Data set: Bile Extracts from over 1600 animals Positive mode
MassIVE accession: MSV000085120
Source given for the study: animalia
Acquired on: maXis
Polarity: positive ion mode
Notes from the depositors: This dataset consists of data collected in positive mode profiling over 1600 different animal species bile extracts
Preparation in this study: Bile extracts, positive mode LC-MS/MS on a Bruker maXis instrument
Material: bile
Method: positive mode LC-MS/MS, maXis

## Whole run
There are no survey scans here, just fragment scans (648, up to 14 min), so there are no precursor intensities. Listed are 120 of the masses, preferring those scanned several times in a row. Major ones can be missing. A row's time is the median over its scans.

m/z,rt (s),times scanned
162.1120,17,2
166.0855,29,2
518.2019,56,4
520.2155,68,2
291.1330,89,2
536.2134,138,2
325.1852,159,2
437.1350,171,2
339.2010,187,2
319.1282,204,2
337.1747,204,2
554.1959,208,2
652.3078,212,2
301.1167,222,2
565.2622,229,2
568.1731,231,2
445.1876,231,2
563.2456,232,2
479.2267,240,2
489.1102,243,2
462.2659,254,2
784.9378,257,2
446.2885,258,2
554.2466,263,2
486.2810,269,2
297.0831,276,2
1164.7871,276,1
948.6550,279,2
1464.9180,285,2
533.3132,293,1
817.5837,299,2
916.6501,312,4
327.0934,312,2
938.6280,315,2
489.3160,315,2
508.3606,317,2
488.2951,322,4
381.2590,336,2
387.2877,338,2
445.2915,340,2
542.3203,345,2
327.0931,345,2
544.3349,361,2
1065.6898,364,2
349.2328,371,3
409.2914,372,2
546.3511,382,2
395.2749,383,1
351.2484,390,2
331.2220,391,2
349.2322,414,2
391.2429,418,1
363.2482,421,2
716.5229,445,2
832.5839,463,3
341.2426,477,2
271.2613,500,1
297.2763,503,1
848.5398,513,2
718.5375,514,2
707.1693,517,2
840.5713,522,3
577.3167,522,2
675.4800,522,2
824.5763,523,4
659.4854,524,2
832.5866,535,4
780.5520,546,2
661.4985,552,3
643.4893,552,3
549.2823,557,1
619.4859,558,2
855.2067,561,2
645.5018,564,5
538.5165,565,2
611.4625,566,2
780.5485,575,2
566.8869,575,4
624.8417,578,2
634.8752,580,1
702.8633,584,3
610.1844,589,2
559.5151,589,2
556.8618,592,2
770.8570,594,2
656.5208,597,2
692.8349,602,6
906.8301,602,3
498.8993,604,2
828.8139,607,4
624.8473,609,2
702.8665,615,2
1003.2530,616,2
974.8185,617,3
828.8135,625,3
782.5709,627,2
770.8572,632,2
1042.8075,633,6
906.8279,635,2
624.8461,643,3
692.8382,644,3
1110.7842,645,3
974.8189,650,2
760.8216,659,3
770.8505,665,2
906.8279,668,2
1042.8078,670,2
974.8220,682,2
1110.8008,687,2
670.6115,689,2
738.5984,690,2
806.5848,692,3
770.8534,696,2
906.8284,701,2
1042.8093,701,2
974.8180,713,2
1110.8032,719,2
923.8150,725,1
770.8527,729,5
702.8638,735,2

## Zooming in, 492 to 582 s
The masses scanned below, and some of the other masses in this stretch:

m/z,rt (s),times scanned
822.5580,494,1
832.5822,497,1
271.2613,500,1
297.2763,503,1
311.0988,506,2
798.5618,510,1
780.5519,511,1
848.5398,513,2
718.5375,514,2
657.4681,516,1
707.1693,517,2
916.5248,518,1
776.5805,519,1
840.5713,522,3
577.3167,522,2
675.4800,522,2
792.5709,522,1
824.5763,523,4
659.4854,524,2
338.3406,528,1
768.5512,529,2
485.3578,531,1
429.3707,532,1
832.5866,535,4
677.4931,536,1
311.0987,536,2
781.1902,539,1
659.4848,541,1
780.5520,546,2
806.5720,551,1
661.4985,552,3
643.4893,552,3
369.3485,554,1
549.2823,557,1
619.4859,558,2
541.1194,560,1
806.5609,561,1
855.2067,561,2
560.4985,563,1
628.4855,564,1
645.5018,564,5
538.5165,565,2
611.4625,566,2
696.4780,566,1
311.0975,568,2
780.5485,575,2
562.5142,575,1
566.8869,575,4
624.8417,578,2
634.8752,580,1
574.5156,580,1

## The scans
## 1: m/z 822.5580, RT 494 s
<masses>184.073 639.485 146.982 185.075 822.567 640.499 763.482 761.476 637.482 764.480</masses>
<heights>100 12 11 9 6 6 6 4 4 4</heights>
A weak lead: PC 38:6;O, C46H80NO9P, [M+H]+. A better scan would help confirm this. Estimated probability 0.55.
Annotated peaks:
822.567: C46H81NO9P+ (precursor)
764.480: C42H71NO9P+ (C4H10 lost)
763.482: C43H72O9P+ (C3H9N lost)
184.073: C5H15NO4P+

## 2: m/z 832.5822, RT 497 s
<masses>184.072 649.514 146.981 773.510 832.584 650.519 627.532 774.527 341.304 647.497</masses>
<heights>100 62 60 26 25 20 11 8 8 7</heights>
Best ion formula, uncertain: C46H84NNaO8P+. Estimated probability 0.61. Class: Glycerophospholipids.
Annotated peaks:
832.584: C46H84NNaO8P+ (precursor)
773.510: C43H75NaO8P+ (C3H9N lost)
341.304: C21H41O3+
146.981: C2H5NaO4P+

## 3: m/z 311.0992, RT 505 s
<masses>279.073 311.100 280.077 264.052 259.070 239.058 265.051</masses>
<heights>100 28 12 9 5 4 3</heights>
[M+H]+ of C15H13F3N2O2; best candidate, uncertain: COC(=O)c1cccnc1Nc1cccc(C(F)(F)F)c1C. Estimated probability 0.70.
Annotated peaks:
311.100: C15H14F3N2O2+ (precursor)
279.073: C14H10F3N2O+ (CH4O lost)
Structure candidates for C15H13F3N2O2 [M+H]+, most likely first:
0.70 COC(=O)c1cccnc1Nc1cccc(C(F)(F)F)c1C
0.30 none of these

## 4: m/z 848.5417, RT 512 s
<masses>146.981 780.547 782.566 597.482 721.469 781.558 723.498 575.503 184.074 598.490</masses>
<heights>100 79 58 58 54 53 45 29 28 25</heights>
Best ion formula, uncertain: C45H80NNaO10P+. This ion alone may not settle the call. Estimated probability 0.63.
Annotated peaks:
146.981: C2H5NaO4P+

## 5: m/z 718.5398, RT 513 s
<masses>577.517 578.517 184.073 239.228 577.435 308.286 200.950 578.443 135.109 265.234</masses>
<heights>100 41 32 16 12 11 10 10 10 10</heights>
Composition C39H77NO8P+; not identified further. Estimated probability 0.99. Class: Glycerophospholipids.
Annotated peaks:
577.517: C37H69O4+

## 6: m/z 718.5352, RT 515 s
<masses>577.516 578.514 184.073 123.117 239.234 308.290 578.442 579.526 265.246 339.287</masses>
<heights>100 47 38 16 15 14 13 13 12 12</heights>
Composition C39H77NO8P+; not identified further. Estimated probability 1.00. Class: Glycerophospholipids.
Annotated peaks:
578.514: C36H68NO4+
577.516: C37H69O4+
339.287: C21H39O3+
239.234: C16H31O+
184.073: C5H15NO4P+
123.117: C9H15+

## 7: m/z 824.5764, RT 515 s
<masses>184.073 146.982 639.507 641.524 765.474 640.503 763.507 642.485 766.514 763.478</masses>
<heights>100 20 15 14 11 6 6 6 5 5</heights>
Probably PC 38:5;O, C46H82NO9P, as [M+H]+. Estimated probability 0.76.
Annotated peaks:
184.073: C5H15NO4P+

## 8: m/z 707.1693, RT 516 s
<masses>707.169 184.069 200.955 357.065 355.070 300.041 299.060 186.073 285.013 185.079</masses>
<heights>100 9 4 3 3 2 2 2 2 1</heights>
Reads as siloxane background ion. A better scan would help confirm this. Estimated probability 0.93.

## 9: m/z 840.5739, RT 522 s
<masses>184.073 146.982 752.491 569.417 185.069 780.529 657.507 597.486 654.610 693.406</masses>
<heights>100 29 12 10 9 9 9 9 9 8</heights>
Best ion formula, uncertain: C46H83NO10P+. Estimated probability 0.76. Class: Glycerophospholipids.
Annotated peaks:
184.073: C5H15NO4P+
146.982: C4H4O4P+

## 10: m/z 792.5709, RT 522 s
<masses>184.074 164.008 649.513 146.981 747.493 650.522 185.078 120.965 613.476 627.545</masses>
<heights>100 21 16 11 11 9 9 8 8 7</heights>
Best ion formula, uncertain: C42H83NO10P+. Estimated probability 0.66.
Annotated peaks:
649.513: C36H74O7P+
627.545: C38H76O4P+

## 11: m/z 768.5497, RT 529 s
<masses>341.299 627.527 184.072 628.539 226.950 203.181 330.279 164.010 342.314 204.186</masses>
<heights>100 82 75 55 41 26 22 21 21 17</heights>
Composition C43H79NO8P+; not identified further. Estimated probability 0.96. Class: Glycerophospholipids.
Annotated peaks:
628.539: C37H75NO4P+
342.314: C24H40N+
330.279: C22H36NO+
203.181: C15H23+
184.072: C5H15NO4P+
164.010: C4H7NO4P+

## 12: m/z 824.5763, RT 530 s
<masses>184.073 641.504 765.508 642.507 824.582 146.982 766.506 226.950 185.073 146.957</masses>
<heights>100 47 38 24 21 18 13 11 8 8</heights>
Probably PC 38:5;O, C46H82NO9P, as [M+H]+. Estimated probability 0.73.
Annotated peaks:
824.582: C46H83NO9P+ (precursor)
766.506: C42H73NO9P+ (C4H10 lost)
765.508: C43H74O9P+ (C3H9N lost)
184.073: C5H15NO4P+
146.982: C4H4O4P+

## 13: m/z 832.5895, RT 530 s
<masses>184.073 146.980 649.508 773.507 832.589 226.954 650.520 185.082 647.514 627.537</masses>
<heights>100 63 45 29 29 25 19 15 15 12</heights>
Best ion formula, uncertain: C48H83NO8P+. A better scan would help confirm this. Estimated probability 0.69.
Annotated peaks:
832.589: C48H83NO8P+ (precursor)
773.507: C45H74O8P+ (C3H9N lost)
627.537: C41H71O4+
185.082: C9H13O4+

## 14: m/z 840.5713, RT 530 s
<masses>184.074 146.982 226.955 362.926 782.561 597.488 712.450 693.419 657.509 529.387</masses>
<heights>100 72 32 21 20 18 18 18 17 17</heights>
Best ion formula, uncertain: C46H83NO10P+. Estimated probability 0.66. Class: Glycerophospholipids.
Annotated peaks:
782.561: C44H81NO8P+ (C2H2O2 lost)
712.450: C38H67NO9P+

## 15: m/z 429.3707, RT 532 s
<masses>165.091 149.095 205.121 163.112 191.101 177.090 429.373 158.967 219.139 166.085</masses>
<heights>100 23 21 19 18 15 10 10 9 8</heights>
Composition C29H49O2+; not identified further. Estimated probability 0.98. Class: Prenol lipids.
Annotated peaks:
429.373: C29H49O2+ (precursor)
219.139: C14H19O2+
205.121: C13H17O2+
177.090: C11H13O2+
165.091: C10H13O2+
163.112: C11H15O+
149.095: C10H13O+
Structure candidates for C29H48O2 [M+H]+, most likely first:
0.26 Cc1c(C)c2c(c(C)c1O)CCC(C)(C=CCC(C)CCCC(C)CCCC(C)C)O2
0.74 none of these

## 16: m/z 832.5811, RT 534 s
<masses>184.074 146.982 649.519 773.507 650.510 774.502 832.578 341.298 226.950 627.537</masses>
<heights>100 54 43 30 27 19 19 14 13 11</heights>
Best ion formula, uncertain: C46H84NNaO8P+. Estimated probability 0.61. Class: Glycerophospholipids.
Annotated peaks:
832.578: C46H84NNaO8P+ (precursor)
774.502: C42H74NNaO8P+ (C4H10 lost)
773.507: C43H75NaO8P+ (C3H9N lost)

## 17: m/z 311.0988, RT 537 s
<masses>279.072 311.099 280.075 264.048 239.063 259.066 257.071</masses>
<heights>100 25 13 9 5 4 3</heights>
[M+H]+ of C15H13F3N2O2; best candidate, uncertain: COC(=O)c1cccnc1Nc1cccc(C(F)(F)F)c1C. Estimated probability 0.70.
Annotated peaks:
311.099: C15H14F3N2O2+ (precursor)
279.072: C14H10F3N2O+ (CH4O lost)
239.063: C11H9F2N2O2+ (C4H5F lost)
Structure candidates for C15H13F3N2O2 [M+H]+, most likely first:
0.70 COC(=O)c1cccnc1Nc1cccc(C(F)(F)F)c1C
0.30 none of these

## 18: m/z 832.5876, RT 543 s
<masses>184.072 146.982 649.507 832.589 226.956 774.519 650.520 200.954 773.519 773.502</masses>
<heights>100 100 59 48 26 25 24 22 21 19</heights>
Likely formula C48H82NO8P ([M+H]+, ion C48H83NO8P+). Estimated probability 0.78. Class: Glycerophospholipids. A better scan would help confirm this.
Annotated peaks:
832.589: C48H83NO8P+ (precursor)
773.519: C45H74O8P+ (C3H9N lost)
773.502: C45H74O8P+ (C3H9N lost)
184.072: C5H15NO4P+

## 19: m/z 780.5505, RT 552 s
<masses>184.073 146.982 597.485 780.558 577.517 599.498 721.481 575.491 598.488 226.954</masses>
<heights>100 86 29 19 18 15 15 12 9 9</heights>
Best ion formula, uncertain: C42H80NNaO8P+. Estimated probability 0.62. Class: Glycerophospholipids.
Annotated peaks:
780.558: C42H80NNaO8P+ (precursor)
721.481: C39H71NaO8P+ (C3H9N lost)
146.982: C2H5NaO4P+

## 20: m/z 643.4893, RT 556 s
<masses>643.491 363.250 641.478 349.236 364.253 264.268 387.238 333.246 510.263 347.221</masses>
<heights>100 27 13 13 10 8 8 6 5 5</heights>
Tentative formulas, best first: C35H67N2O8+, score 0.08. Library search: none.

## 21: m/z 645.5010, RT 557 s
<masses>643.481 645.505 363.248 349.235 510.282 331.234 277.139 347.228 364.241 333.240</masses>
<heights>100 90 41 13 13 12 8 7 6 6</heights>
Best ion formula, uncertain: C38H70NaO6+. A better scan would help confirm this.

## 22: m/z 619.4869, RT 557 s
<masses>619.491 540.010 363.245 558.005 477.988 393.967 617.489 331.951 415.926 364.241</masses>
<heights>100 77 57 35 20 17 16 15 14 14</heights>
Best ion formula, uncertain: C38H67O6+. A better scan would help confirm this. Some main peaks are unassigned, so the spectrum may be mixed.

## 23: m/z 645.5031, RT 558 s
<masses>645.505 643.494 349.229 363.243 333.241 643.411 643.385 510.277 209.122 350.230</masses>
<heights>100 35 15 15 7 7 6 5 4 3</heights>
Best ion formula, uncertain: C38H70NaO6+. A better scan would help confirm this.

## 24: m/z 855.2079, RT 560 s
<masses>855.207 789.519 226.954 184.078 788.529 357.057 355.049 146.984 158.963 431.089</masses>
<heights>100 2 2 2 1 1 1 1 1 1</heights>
Best ion formula, uncertain: C42H40NaO18+. A better scan would help confirm this.

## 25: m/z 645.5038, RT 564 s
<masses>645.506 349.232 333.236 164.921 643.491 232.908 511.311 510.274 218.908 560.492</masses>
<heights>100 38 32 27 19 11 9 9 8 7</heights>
Best ion formula, uncertain: C38H70NaO6+. A better scan would help confirm this.

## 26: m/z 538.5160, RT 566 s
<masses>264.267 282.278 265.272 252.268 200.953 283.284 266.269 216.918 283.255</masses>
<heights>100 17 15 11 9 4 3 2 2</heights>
Cer 18:1;O2/16:0, C34H67NO3, [M+H]+; ceramide by its class-specific fragments.
Annotated peaks:
282.278: C18H36NO+
264.267: C18H34N+
252.268: C17H34N+

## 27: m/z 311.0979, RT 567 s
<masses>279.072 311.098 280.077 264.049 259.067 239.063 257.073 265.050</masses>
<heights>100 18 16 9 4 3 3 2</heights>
[M+H]+ of C15H13F3N2O2; best candidate, uncertain: COC(=O)c1cccnc1Nc1cccc(C(F)(F)F)c1C. Estimated probability 0.70.
Annotated peaks:
311.098: C15H14F3N2O2+ (precursor)
279.072: C14H10F3N2O+ (CH4O lost)
Structure candidates for C15H13F3N2O2 [M+H]+, most likely first:
0.70 COC(=O)c1cccnc1Nc1cccc(C(F)(F)F)c1C
0.30 none of these

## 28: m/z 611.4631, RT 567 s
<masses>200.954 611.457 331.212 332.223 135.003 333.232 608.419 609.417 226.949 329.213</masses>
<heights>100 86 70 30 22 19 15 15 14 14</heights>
Best ion formula, uncertain: C37H64NaO5+. A better scan would help confirm this. Some main peaks are unassigned, so the spectrum may be mixed.

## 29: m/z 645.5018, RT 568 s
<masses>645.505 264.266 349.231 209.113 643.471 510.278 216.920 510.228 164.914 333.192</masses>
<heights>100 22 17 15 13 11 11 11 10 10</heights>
Best ion formula, uncertain: C38H70NaO6+. A better scan would help confirm this.

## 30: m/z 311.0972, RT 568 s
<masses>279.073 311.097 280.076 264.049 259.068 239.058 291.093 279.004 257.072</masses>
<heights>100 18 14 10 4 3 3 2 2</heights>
[M+H]+ of C15H13F3N2O2; best candidate, uncertain: COC(=O)c1cccnc1Nc1cccc(C(F)(F)F)c1C. Estimated probability 0.70.
Annotated peaks:
311.097: C15H14F3N2O2+ (precursor)
279.073: C14H10F3N2O+ (CH4O lost)
Structure candidates for C15H13F3N2O2 [M+H]+, most likely first:
0.70 COC(=O)c1cccnc1Nc1cccc(C(F)(F)F)c1C
0.30 none of these

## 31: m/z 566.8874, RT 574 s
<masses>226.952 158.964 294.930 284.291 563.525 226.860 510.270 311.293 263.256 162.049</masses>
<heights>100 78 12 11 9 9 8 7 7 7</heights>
Reads as salt cluster ion. Estimated probability 0.86.

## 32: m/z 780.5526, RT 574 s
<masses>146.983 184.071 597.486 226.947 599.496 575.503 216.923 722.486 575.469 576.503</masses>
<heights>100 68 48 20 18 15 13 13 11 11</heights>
Best ion formula, uncertain: C42H80NNaO8P+. Estimated probability 0.71.

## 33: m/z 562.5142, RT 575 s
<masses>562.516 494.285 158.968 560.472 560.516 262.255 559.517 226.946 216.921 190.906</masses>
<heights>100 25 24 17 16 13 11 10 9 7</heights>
Best ion formula, uncertain: C36H68NO3+. A better scan would help confirm this.

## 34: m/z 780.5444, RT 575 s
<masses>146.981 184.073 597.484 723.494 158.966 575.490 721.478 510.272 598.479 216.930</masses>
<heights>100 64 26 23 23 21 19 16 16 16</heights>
Best ion formula, uncertain: C42H80NNaO8P+. Estimated probability 0.58. Class: Glycerophospholipids.
Annotated peaks:
723.494: C39H73NaO8P+ (C3H7N lost)
721.478: C39H71NaO8P+ (C3H9N lost)
146.981: C2H5NaO4P+

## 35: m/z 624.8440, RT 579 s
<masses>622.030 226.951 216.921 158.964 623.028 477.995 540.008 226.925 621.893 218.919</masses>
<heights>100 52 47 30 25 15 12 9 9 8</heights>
Reads as inorganic or metal-containing ion. A better scan would help confirm this. Estimated probability 0.74.

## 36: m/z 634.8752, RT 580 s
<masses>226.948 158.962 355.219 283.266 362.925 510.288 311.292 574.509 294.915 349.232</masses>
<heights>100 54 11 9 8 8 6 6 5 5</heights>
Reads as salt cluster ion. Estimated probability 0.80.

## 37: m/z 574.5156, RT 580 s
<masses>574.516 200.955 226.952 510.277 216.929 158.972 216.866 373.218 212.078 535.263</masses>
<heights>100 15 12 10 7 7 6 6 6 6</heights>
Best ion formula, uncertain: C35H69NNaO3+. This ion alone may not settle the call.

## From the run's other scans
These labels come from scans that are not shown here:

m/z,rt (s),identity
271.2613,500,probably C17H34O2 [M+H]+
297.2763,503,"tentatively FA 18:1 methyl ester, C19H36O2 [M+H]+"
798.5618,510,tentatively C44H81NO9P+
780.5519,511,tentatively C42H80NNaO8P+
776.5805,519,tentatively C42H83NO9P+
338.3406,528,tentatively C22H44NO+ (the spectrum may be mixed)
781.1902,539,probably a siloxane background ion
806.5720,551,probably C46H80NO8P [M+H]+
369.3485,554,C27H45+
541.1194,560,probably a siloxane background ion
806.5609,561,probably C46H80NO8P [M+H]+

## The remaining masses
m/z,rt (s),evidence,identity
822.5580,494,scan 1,"tentatively PC 38:6;O, C46H80NO9P [M+H]+"
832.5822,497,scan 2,tentatively C46H84NNaO8P+
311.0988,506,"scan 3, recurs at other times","tentatively COC(=O)c1cccnc1Nc1cccc(C(F)(F)F)c1C, C15H13F3N2O2 [M+H]+ (perhaps background, or a peak's tail)"
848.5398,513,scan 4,tentatively C45H80NNaO10P+
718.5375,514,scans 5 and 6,C39H77NO8P+
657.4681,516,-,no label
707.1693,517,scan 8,probably a siloxane background ion
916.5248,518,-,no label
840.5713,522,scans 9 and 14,tentatively C46H83NO10P+
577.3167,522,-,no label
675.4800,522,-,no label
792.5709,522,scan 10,tentatively C42H83NO10P+
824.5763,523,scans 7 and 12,"likely PC 38:5;O, C46H82NO9P [M+H]+"
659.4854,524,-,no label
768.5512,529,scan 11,C43H79NO8P+
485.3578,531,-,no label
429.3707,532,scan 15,C29H49O2+
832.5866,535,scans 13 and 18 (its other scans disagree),probably C48H82NO8P [M+H]+
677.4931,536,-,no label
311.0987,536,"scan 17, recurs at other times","tentatively COC(=O)c1cccnc1Nc1cccc(C(F)(F)F)c1C, C15H13F3N2O2 [M+H]+ (perhaps background, or a peak's tail)"
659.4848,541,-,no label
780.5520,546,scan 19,tentatively C42H80NNaO8P+
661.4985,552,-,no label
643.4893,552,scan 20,no label
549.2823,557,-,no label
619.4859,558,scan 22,tentatively C38H67O6+ (the spectrum may be mixed)
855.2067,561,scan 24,tentatively C42H40NaO18+
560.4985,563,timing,probably [M+Na]+ of the molecule that gives 538.5165 (Cer 18:1;O2/16:0)
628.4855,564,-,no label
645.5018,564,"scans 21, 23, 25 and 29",tentatively C38H70NaO6+
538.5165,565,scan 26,"Cer 18:1;O2/16:0, C34H67NO3 [M+H]+"
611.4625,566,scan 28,tentatively C37H64NaO5+ (the spectrum may be mixed)
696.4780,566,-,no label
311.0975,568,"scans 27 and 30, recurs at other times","tentatively COC(=O)c1cccnc1Nc1cccc(C(F)(F)F)c1C, C15H13F3N2O2 [M+H]+ (perhaps background, or a peak's tail)"
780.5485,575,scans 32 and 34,tentatively C42H80NNaO8P+
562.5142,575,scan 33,tentatively C36H68NO3+
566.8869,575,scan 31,probably a salt cluster ion
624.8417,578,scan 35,probably an inorganic or metal-containing ion
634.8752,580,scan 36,probably a salt cluster ion
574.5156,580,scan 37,tentatively C35H69NNaO3+

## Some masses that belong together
- At 565 s, 2 masses probably come from one molecule, Cer 18:1;O2/16:0 (C34H67NO3): 538.5165 [M+H]+ and 560.4985 [M+Na]+.